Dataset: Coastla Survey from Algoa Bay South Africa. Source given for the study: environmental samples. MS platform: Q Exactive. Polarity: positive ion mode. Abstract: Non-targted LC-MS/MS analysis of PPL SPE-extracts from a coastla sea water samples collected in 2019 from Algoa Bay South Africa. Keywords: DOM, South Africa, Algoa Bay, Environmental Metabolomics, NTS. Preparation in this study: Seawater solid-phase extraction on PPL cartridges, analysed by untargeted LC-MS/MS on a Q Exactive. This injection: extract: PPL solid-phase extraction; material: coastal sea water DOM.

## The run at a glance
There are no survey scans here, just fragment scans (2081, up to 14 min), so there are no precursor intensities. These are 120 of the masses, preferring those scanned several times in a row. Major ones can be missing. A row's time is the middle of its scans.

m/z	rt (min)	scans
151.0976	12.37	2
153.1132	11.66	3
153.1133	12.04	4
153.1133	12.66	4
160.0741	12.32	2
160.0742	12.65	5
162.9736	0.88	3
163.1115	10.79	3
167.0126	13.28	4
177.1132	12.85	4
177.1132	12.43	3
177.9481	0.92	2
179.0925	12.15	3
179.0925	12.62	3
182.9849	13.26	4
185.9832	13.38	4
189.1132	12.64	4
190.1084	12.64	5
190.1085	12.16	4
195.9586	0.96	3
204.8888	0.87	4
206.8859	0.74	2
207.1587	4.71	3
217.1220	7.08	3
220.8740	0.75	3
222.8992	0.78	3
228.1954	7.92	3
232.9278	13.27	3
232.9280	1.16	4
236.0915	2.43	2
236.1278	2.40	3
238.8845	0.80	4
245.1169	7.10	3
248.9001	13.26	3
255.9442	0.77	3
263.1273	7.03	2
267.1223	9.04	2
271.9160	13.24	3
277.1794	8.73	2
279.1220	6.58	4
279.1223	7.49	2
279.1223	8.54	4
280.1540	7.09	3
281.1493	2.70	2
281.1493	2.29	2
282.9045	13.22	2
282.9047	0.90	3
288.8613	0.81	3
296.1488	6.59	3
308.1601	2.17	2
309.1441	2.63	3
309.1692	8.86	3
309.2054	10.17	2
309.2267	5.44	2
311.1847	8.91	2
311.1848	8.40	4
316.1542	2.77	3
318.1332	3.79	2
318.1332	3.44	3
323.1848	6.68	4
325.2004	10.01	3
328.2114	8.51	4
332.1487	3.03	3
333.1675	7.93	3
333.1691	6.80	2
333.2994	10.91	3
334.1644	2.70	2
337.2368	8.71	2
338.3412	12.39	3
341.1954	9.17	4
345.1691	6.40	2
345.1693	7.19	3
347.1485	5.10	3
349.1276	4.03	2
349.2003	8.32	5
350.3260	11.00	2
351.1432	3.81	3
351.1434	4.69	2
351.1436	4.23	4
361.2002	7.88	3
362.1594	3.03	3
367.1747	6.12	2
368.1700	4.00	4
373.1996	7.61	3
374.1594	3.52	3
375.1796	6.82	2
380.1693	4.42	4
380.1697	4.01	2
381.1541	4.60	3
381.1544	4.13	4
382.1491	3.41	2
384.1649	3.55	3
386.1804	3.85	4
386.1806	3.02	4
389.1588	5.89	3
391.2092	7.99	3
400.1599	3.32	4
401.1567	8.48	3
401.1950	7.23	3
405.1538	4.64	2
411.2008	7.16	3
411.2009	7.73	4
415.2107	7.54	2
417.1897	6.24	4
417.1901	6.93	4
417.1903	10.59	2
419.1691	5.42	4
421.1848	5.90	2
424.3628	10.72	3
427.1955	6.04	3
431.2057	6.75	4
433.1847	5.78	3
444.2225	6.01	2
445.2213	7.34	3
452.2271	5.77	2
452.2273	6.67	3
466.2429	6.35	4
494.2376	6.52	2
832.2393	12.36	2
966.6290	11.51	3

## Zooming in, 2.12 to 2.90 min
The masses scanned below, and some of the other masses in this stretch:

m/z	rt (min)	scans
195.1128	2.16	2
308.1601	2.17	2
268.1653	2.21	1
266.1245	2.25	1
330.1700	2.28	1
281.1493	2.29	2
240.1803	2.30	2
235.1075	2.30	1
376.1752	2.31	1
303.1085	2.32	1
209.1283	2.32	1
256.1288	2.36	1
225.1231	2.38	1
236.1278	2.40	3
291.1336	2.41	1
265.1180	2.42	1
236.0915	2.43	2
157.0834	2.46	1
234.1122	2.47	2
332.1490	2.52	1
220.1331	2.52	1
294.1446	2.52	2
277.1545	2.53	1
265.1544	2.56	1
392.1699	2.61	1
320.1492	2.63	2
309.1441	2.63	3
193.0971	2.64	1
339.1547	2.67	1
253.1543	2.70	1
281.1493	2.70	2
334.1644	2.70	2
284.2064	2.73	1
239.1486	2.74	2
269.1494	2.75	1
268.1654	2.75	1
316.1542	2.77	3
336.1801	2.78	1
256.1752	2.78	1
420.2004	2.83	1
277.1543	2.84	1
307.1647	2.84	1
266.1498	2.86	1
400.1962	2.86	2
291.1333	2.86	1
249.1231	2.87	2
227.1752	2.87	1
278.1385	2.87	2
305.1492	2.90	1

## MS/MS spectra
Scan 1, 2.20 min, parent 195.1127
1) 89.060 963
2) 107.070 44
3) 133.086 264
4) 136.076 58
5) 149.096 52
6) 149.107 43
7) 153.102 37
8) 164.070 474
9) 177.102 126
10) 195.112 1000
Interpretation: Ion C10H15N2O2+, likely [M+H]+ of C10H14N2O2; structure open.
Possible structures for C10H14N2O2 [M+H]+ (probability):
- O=C1C2CCCN2C(=O)C2CCCN12 0.11
- Laccarin, CC(O)=C1C(O)=NC2C1=NCCC2C 0.04
- other 0.85
Assigned peaks:
- 195.112 = precursor
- 177.102 = C10H13N2O+ loss of H2O
- 164.070 = C9H10NO2+ loss of CH5N
- 149.107 = C9H13N2+ loss of CH2O2
- 136.076 = C8H10NO+ loss of C2H5NO

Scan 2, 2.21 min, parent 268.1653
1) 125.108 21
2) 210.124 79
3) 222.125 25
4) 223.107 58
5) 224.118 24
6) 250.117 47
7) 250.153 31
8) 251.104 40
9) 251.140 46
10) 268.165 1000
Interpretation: Composition C13H22N3O3+; not identified further.
Assigned peaks:
- 268.165 = precursor
- 251.140 = C13H19N2O3+ loss of NH3
- 222.125 = C11H16N3O2+ loss of C2H6O
- 210.124 = C10H16N3O2+ loss of C3H6O
- 125.108 = C7H13N2+ loss of C6H9NO3

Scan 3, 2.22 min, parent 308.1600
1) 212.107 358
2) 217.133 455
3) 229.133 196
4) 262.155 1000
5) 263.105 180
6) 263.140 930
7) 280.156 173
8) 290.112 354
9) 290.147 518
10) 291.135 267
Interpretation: Precursor loses NH3 to 291.135, CH3NO to 263.140, CH2O2 to 262.155.

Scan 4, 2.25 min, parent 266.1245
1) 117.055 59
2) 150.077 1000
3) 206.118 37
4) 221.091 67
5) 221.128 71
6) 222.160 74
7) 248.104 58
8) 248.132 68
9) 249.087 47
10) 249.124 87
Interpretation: Tentatively N6-Methyl-deoxyadenosine, CNc1ncnc2c1ncn2C1CC(O)C(CO)O1 or a related isomer (C11H15N5O3, [M+H]+).
Possible structures for C11H15N5O3 [M+H]+ (probability):
- N6-Methyl-deoxyadenosine, CNc1ncnc2c1ncn2C1CC(O)C(CO)O1 0.48
- other 0.52
Assigned peaks:
- 150.077 = C6H8N5+ loss of C5H8O3
- 117.055 = C5H9O3+ loss of C6H7N5

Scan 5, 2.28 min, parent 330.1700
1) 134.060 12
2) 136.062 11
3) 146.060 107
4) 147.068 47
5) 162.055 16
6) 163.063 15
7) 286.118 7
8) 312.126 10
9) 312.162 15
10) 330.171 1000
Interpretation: Composition C19H24NO4+; not identified further.
Assigned peaks:
- 330.171 = precursor
- 163.063 = C9H9NO2+•
- 162.055 = C9H8NO2+ loss of C10H16O2
- 147.068 = C9H9NO+•
- 146.060 = C9H8NO+ loss of C10H16O3
- 134.060 = C8H8NO+ loss of C11H16O3

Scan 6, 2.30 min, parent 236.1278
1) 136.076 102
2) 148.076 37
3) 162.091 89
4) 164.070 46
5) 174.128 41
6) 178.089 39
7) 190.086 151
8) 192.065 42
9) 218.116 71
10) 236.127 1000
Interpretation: Precursor loses C2H6O to 190.086. Low-mass fragments fit 174.128 C12H16N+, 162.091 C10H12NO+, 148.076 C9H10NO+, 136.076 C8H10NO+.

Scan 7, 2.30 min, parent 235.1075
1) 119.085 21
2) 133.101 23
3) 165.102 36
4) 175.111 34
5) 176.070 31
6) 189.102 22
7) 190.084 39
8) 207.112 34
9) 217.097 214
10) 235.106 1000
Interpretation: Tentative formulas, best first: C12H15N2O3+ 0.86. Top candidate: [M+H]+ of C12H14N2O3. Under C12H15N2O3+: assigned product ions: 217.097 C12H13N2O2+, 189.102 C11H13N2O+, 165.102 C9H13N2O+, 133.101 C10H13+, 119.085 C9H11+. Precursor loses H2O to 217.097, CH2O2 to 189.102.

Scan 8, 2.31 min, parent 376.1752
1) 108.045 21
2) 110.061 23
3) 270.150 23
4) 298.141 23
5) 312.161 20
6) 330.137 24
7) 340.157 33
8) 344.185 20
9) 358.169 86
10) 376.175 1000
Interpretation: Precursor loses CH2O2 + H2O to 312.161. Low-mass fragments fit 110.061 C6H8NO+, 108.045 C6H6NO+.

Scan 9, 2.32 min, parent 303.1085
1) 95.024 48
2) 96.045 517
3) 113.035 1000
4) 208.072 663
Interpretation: Formula only (level 4): C14H14N4O4, [M+H]+.
Assigned peaks:
- 208.072 = C9H10N3O3+ loss of C5H5NO
- 113.035 = C4H5N2O2+ loss of C10H10N2O2
- 96.045 = C5H6NO+
- 95.024 = C4H3N2O+

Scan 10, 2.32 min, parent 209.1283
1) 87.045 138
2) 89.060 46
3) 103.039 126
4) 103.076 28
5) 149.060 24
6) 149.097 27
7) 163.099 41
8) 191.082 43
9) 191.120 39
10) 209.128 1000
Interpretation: Ion formula probably C11H17N2O2+.
Assigned peaks:
- 209.128 = precursor
- 163.099 = C10H13NO+•
- 149.097 = C10H13O+ loss of CH4N2O
- 149.060 = C9H9O2+ loss of C2H8N2
- 103.076 = C5H11O2+ loss of C6H6N2
- 87.045 = C4H7O2+ loss of C7H10N2

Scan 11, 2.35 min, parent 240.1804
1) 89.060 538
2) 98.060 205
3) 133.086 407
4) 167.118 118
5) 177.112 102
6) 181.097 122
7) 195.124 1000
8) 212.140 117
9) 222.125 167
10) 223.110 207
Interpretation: Composition C10H26NO5+; not identified further. A better scan would help confirm this.

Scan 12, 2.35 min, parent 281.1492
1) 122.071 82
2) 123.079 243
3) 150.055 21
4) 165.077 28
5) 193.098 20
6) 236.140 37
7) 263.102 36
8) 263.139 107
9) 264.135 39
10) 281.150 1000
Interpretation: Ion formula probably C14H21N2O4+. A better scan would help confirm this.

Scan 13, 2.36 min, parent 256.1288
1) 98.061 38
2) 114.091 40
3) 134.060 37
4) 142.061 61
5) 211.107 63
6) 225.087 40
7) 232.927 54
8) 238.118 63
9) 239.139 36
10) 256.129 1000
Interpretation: Ion C11H18N3O4+, likely [M+H]+ of C11H17N3O4; structure open.
Assigned peaks:
- 256.129 = precursor
- 238.118 = C11H16N3O3+ loss of H2O
- 225.087 = C10H13N2O4+ loss of CH5N
- 211.107 = C10H15N2O3+ loss of CH3NO
- 142.061 = C5H8N3O2+ loss of C6H10O2
- 134.060 = C8H8NO+ loss of C3H10N2O3
- 114.091 = C6H12NO+ loss of C5H6N2O3
- 98.061 = C5H8NO+ loss of C6H10N2O3

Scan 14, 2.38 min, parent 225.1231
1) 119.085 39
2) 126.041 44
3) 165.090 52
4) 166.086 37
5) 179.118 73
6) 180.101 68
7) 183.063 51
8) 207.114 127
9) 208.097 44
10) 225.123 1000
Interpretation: Composition C11H17N2O3+; not identified further.
Assigned peaks:
- 225.123 = precursor
- 208.097 = C11H14NO3+ loss of NH3
- 207.114 = C11H15N2O2+ loss of H2O
- 179.118 = C10H15N2O+ loss of CH2O2
- 166.086 = C9H12NO2+ loss of C2H5NO
- 119.085 = C9H11+ loss of C2H6N2O3

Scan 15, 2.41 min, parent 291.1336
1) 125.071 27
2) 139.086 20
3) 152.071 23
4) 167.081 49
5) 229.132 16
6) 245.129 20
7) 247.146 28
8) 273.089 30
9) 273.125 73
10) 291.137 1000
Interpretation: Precursor loses CO2 to 247.146, CH2O2 to 245.129. Low-mass fragments fit 167.081 C8H11N2O2+, 152.071 C8H10NO2+, 125.071 C6H9N2O+.

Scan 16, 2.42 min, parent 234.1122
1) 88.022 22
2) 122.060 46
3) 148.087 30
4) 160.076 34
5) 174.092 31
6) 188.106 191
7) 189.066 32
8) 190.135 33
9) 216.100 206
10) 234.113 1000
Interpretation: Composition C13H16NO3+; not identified further.

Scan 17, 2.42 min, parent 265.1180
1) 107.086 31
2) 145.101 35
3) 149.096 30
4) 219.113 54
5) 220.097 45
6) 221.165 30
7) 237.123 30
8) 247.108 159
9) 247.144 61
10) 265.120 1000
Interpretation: [M+H]+ of C13H16N2O4; best candidate, uncertain: COc1ccc(C2=NNC(=O)CC2CO)cc1OC.
Possible structures for C13H16N2O4 [M+H]+ (probability):
- COc1ccc(C2=NNC(=O)CC2CO)cc1OC 0.68
- other 0.32
Assigned peaks:
- 265.120 = precursor
- 247.108 = C13H15N2O3+ loss of H2O
- 237.123 = C12H17N2O3+ loss of CO
- 220.097 = C12H14NO3+ loss of CH3NO
- 219.113 = C12H15N2O2+ loss of CH2O2
- 149.096 = C10H13O+ loss of C3H4N2O3
- 145.101 = C11H13+ loss of C2H4N2O4
- 107.086 = C8H11+ loss of C5H6N2O4

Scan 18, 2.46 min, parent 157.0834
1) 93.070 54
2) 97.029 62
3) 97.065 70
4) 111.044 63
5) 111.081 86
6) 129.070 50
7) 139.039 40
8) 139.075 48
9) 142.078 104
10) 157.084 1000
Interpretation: Low-mass fragments fit 111.044 C6H7O2+, 97.029 C5H5O2+.

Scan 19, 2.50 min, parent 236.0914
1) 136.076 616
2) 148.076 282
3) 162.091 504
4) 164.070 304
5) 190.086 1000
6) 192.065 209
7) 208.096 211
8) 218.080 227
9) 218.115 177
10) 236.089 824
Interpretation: Ion C12H14NO4+, likely [M+H]+ of C12H13NO4; structure open.
Possible structures for C12H13NO4 [M+H]+ (probability):
- 4-(4-methoxy-2-methylanilino)-4-oxobut-2-enoic acid, COc1ccc(NC(=O)C=CC(=O)O)c(C)c1 0.29
- other 0.71
Assigned peaks:
- 192.065 = C10H10NO3+ loss of C2H4O
- 190.086 = C11H12NO2+ loss of CH2O2
- 164.070 = C9H10NO2+ loss of C3H4O2
- 162.091 = C10H12NO+ loss of C2H2O3
- 148.076 = C9H10NO+ loss of C3H4O3
- 136.076 = C8H10NO+ loss of C4H4O3

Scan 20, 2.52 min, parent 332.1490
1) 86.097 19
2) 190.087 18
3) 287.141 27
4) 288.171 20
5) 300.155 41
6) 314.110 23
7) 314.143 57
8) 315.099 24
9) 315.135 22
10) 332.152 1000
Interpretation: Ion formula probably C18H22NO5+.

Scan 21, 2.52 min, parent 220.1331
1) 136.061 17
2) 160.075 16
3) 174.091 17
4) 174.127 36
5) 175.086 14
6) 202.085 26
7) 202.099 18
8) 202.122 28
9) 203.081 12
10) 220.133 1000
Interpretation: Composition C13H18NO2+; not identified further.
Possible structures for C13H17NO2 [M+H]+ (probability):
- alminoprofen, C=C(C)CNc1ccc(C(C)C(=O)O)cc1 0.25
- Pethidinic acid, CN1CCC(C(=O)O)(c2ccccc2)CC1 0.10
- Dihydrosecurinine, O=C1CC2=CCC3CC2(O1)C1CCCCN31 0.04
- other 0.61
Assigned peaks:
- 220.133 = precursor
- 202.122 = C13H16NO+ loss of H2O
- 202.099 = C13H14O2+•
- 174.127 = C12H16N+ loss of CH2O2
- 174.091 = C11H12NO+ loss of C2H6O
- 160.075 = C10H10NO+ loss of C3H8O

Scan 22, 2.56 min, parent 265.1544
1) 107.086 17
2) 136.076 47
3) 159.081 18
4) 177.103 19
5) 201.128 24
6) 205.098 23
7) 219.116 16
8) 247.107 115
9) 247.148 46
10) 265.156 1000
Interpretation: Ion formula probably C14H21N2O3+.
Assigned peaks:
- 265.156 = precursor
- 205.098 = C11H13N2O2+ loss of C3H8O
- 177.103 = C10H13N2O+ loss of C4H8O2
- 159.081 = C11H11O+ loss of C3H10N2O2
- 136.076 = C8H10NO+ loss of C6H11NO2
- 107.086 = C8H11+ loss of C6H10N2O3

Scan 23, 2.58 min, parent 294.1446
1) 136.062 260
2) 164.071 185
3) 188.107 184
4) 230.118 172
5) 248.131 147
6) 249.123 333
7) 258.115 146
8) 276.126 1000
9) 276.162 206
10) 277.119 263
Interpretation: Precursor loses NH3 to 277.119, CH3NO to 249.123. Low-mass fragments fit 136.062 C5H6N5+.

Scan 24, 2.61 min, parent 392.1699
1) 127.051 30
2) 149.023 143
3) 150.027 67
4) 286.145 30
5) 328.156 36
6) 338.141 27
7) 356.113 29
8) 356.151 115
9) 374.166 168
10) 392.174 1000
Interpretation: Ion formula probably C20H26NO7+.
Assigned peaks:
- 392.174 = precursor
- 356.151 = C20H22NO5+ loss of 2 H2O
- 328.156 = C19H22NO4+ loss of CH2O2 + H2O
- 286.145 = C17H20NO3+ loss of C3H6O4
- 149.023 = C8H5O3+

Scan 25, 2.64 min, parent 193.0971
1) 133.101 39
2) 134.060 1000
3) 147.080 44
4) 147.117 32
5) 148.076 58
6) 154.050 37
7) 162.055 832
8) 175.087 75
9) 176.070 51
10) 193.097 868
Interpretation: Ion C10H13N2O2+, likely [M+H]+ of C10H12N2O2; structure open.
Assigned peaks:
- 193.097 = precursor
- 176.070 = C10H10NO2+ loss of NH3
- 175.087 = C10H11N2O+ loss of H2O
- 162.055 = C9H8NO2+ loss of CH5N
- 148.076 = C9H10NO+ loss of CH3NO
- 134.060 = C8H8NO+ loss of C2H5NO

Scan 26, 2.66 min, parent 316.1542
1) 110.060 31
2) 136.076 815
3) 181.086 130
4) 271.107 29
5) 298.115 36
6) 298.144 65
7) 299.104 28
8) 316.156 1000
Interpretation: Composition C18H22NO4+; not identified further.
Assigned peaks:
- 316.156 = precursor
- 298.144 = C18H20NO3+ loss of H2O
- 181.086 = C10H13O3+ loss of C8H9NO
- 136.076 = C8H10NO+ loss of C10H12O3

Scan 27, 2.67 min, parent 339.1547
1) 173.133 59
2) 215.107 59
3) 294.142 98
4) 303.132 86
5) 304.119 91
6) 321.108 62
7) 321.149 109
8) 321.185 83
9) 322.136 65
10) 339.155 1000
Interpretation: Ion formula probably C16H23N2O6+. Another ion of the same compound would help confirm this.
Assigned peaks:
- 339.155 = precursor
- 304.119 = C16H18NO5+ loss of H2O + NH3
- 215.107 = C14H15O2+ loss of C2H8N2O4
- 173.133 = C13H17+ loss of C3H6N2O6

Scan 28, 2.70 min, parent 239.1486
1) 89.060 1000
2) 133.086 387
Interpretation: Composition C10H23O6+; not identified further. May be an in-source fragment.
Assigned peaks:
- 133.086 = C6H13O3+ loss of C4H10O3
- 89.060 = C4H9O2+ loss of C6H14O4

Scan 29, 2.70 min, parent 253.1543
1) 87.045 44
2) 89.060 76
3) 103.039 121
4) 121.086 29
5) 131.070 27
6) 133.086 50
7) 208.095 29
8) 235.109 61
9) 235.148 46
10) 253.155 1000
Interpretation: Ion C13H21N2O3+, likely [M+H]+ of C13H20N2O3; structure open.
Assigned peaks:
- 253.155 = precursor
- 131.070 = C6H11O3+ loss of C7H10N2
- 121.086 = C5H13O3+ loss of C8H8N2
- 103.039 = C4H7O3+ loss of C9H14N2
- 87.045 = C4H7O2+ loss of C9H14N2O

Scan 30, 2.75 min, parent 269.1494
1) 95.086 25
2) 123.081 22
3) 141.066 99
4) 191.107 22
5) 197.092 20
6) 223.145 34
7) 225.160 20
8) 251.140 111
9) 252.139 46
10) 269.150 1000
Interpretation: Ion C13H21N2O4+, likely [M+H]+ of C13H20N2O4; structure open.
Assigned peaks:
- 269.150 = precursor
- 251.140 = C13H19N2O3+ loss of H2O
- 225.160 = C12H21N2O2+ loss of CO2
- 223.145 = C12H19N2O2+ loss of CH2O2
- 197.092 = C9H13N2O3+ loss of C4H8O
- 191.107 = C12H15O2+ loss of CH6N2O2
- 141.066 = C6H9N2O2+ loss of C7H12O2
- 123.081 = C8H11O+ loss of C5H10N2O3
- 95.086 = C7H11+ loss of C6H10N2O4

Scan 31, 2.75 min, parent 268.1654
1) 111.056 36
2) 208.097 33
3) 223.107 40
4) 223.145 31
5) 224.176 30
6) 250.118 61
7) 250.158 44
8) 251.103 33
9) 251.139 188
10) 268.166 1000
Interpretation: Ion formula probably C13H22N3O3+.
Possible structures for C13H21N3O3 [M+H]+ (probability):
- 2-(heptanoylamino)-3-(1H-imidazol-5-yl)propanoic acid, CCCCCCC(=O)NC(Cc1cnc[nH]1)C(=O)O (in silico) 0.07
- His-C7:0, CCCCCCC(=O)NC(Cc1ncc[nH]1)C(=O)O 0.03
- other 0.90
Assigned peaks:
- 268.166 = precursor
- 251.139 = C13H19N2O3+ loss of NH3
- 224.176 = C12H22N3O+ loss of CO2
- 223.145 = C12H19N2O2+ loss of CH3NO
- 208.097 = C11H14NO3+ loss of C2H8N2
- 111.056 = C5H7N2O+ loss of C8H15NO2

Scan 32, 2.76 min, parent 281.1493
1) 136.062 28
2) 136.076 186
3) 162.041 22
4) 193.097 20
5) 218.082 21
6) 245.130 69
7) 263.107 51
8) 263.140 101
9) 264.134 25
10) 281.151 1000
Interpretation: Ion C14H21N2O4+, likely [M+H]+ of C14H20N2O4; structure open.
Assigned peaks:
- 281.151 = precursor
- 263.140 = C14H19N2O3+ loss of H2O
- 245.130 = C14H17N2O2+ loss of 2 H2O
- 218.082 = C12H12NO3+
- 193.097 = C10H13N2O2+ loss of C4H8O2
- 136.076 = C8H10NO+ loss of C6H11NO3

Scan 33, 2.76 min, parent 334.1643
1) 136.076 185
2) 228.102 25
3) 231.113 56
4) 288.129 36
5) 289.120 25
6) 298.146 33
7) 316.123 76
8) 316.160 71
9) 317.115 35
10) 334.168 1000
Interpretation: Low-mass fragments fit 136.076 C8H10NO+.

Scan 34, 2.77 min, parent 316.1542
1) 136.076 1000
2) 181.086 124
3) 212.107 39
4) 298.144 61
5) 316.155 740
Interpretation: Composition C18H22NO4+; not identified further.
Assigned peaks:
- 316.155 = precursor
- 298.144 = C18H20NO3+ loss of H2O
- 181.086 = C10H13O3+ loss of C8H9NO
- 136.076 = C8H10NO+ loss of C10H12O3

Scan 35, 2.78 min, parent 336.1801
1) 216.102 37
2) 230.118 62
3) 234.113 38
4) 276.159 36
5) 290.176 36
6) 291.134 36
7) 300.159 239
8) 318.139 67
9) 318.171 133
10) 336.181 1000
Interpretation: Ion C18H26NO5+, likely [M+H]+ of C18H25NO5; structure open.
Assigned peaks:
- 336.181 = precursor
- 318.171 = C18H24NO4+ loss of H2O
- 300.159 = C18H22NO3+ loss of 2 H2O
- 290.176 = C17H24NO3+ loss of CH2O2
- 276.159 = C16H22NO3+ loss of C2H4O2
- 234.113 = C13H16NO3+ loss of C5H10O2
- 230.118 = C14H16NO2+ loss of C4H10O3
- 216.102 = C13H14NO2+ loss of C5H12O3

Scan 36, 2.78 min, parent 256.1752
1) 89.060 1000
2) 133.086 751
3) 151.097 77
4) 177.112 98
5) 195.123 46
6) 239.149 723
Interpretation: pentaethylene glycol, OCCOCCOCCOCCOCCO; C10H22O6, [M+NH4]+. No standard was run.
Possible structures for C10H22O6 [M+NH4]+ (probability):
- pentaethylene glycol, OCCOCCOCCOCCOCCO 0.91
- other 0.09
Assigned peaks:
- 239.149 = C10H23O6+ loss of NH3
- 195.123 = C8H19O5+ (*OCCOCCOCCOCCO)
- 177.112 = C8H17O4+ (*CCOCCOCCOCCO)
- 151.097 = C6H15O4+ (*OCCOCCOCCO)
- 133.086 = C6H13O3+ (*CCOCCOCCO)
- 89.060 = C4H9O2+ (*CCOCCO)

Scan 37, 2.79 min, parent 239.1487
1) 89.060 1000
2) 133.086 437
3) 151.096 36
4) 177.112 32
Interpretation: Comes out with scan 36, and together they fit one molecule, C10H22O6, as [M+NH4]+ there and [M+H]+ here. That would make the ion C10H23O6+.
Assigned peaks:
- 133.086 = C6H13O3+ loss of C4H10O3
- 89.060 = C4H9O2+ loss of C6H14O4

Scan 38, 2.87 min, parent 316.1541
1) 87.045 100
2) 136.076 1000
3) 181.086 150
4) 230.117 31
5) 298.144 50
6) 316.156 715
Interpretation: Composition C18H22NO4+; not identified further.
Assigned peaks:
- 316.156 = precursor
- 298.144 = C18H20NO3+ loss of H2O
- 181.086 = C10H13O3+ loss of C8H9NO
- 136.076 = C8H10NO+ loss of C10H12O3
- 87.045 = C4H7O2+

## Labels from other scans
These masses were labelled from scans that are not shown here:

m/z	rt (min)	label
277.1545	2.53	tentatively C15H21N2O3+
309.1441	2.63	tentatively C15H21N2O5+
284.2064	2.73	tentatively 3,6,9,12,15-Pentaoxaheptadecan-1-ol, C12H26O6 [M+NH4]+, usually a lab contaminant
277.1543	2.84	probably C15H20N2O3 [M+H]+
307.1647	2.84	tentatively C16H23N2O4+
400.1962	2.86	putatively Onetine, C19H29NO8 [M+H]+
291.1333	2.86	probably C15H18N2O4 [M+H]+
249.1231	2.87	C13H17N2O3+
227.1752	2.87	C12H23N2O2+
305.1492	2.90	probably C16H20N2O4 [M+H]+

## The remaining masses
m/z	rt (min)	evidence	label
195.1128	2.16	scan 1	probably C10H14N2O2 [M+H]+
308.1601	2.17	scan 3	unassigned
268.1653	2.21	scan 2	C13H22N3O3+
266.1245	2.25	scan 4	tentatively N6-Methyl-deoxyadenosine or an isomer, C11H15N5O3 [M+H]+
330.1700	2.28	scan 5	C19H24NO4+
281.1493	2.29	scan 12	tentatively C14H21N2O4+
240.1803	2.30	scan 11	probably C10H26NO5+
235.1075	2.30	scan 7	unassigned
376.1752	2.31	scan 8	unassigned
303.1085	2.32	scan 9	probably C14H14N4O4 [M+H]+
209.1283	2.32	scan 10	tentatively C11H17N2O2+
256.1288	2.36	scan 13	probably C11H17N3O4 [M+H]+
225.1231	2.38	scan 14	C11H17N2O3+
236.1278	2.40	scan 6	unassigned
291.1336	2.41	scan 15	unassigned
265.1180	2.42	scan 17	tentatively COc1ccc(C2=NNC(=O)CC2CO)cc1OC, C13H16N2O4 [M+H]+
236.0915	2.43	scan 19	probably C12H13NO4 [M+H]+
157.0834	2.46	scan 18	unassigned
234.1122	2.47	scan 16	probably C13H16NO3+
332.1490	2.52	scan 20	tentatively C18H22NO5+
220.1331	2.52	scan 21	C13H18NO2+
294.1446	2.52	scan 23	unassigned
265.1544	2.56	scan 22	tentatively C14H21N2O3+
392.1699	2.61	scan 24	tentatively C20H26NO7+
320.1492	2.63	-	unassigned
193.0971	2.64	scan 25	probably C10H12N2O2 [M+H]+
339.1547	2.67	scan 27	tentatively C16H23N2O6+
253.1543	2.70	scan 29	probably C13H20N2O3 [M+H]+
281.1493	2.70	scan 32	probably C14H20N2O4 [M+H]+
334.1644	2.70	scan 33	unassigned
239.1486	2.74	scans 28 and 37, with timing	probably [M+H]+ of the molecule that gives 256.1752 (pentaethylene glycol), usually a lab contaminant
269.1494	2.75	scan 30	probably C13H20N2O4 [M+H]+
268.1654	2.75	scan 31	tentatively C13H22N3O3+
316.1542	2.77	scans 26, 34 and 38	C18H22NO4+
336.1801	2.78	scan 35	probably C18H25NO5 [M+H]+
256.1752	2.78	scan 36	pentaethylene glycol, C10H22O6 [M+NH4]+, usually a lab contaminant
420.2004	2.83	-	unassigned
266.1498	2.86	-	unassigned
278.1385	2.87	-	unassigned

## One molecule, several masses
- At 2.78 min, 2 masses probably come from one molecule, pentaethylene glycol (C10H22O6), usually a lab contaminant: 256.1752 [M+NH4]+ and 239.1486 [M+H]+.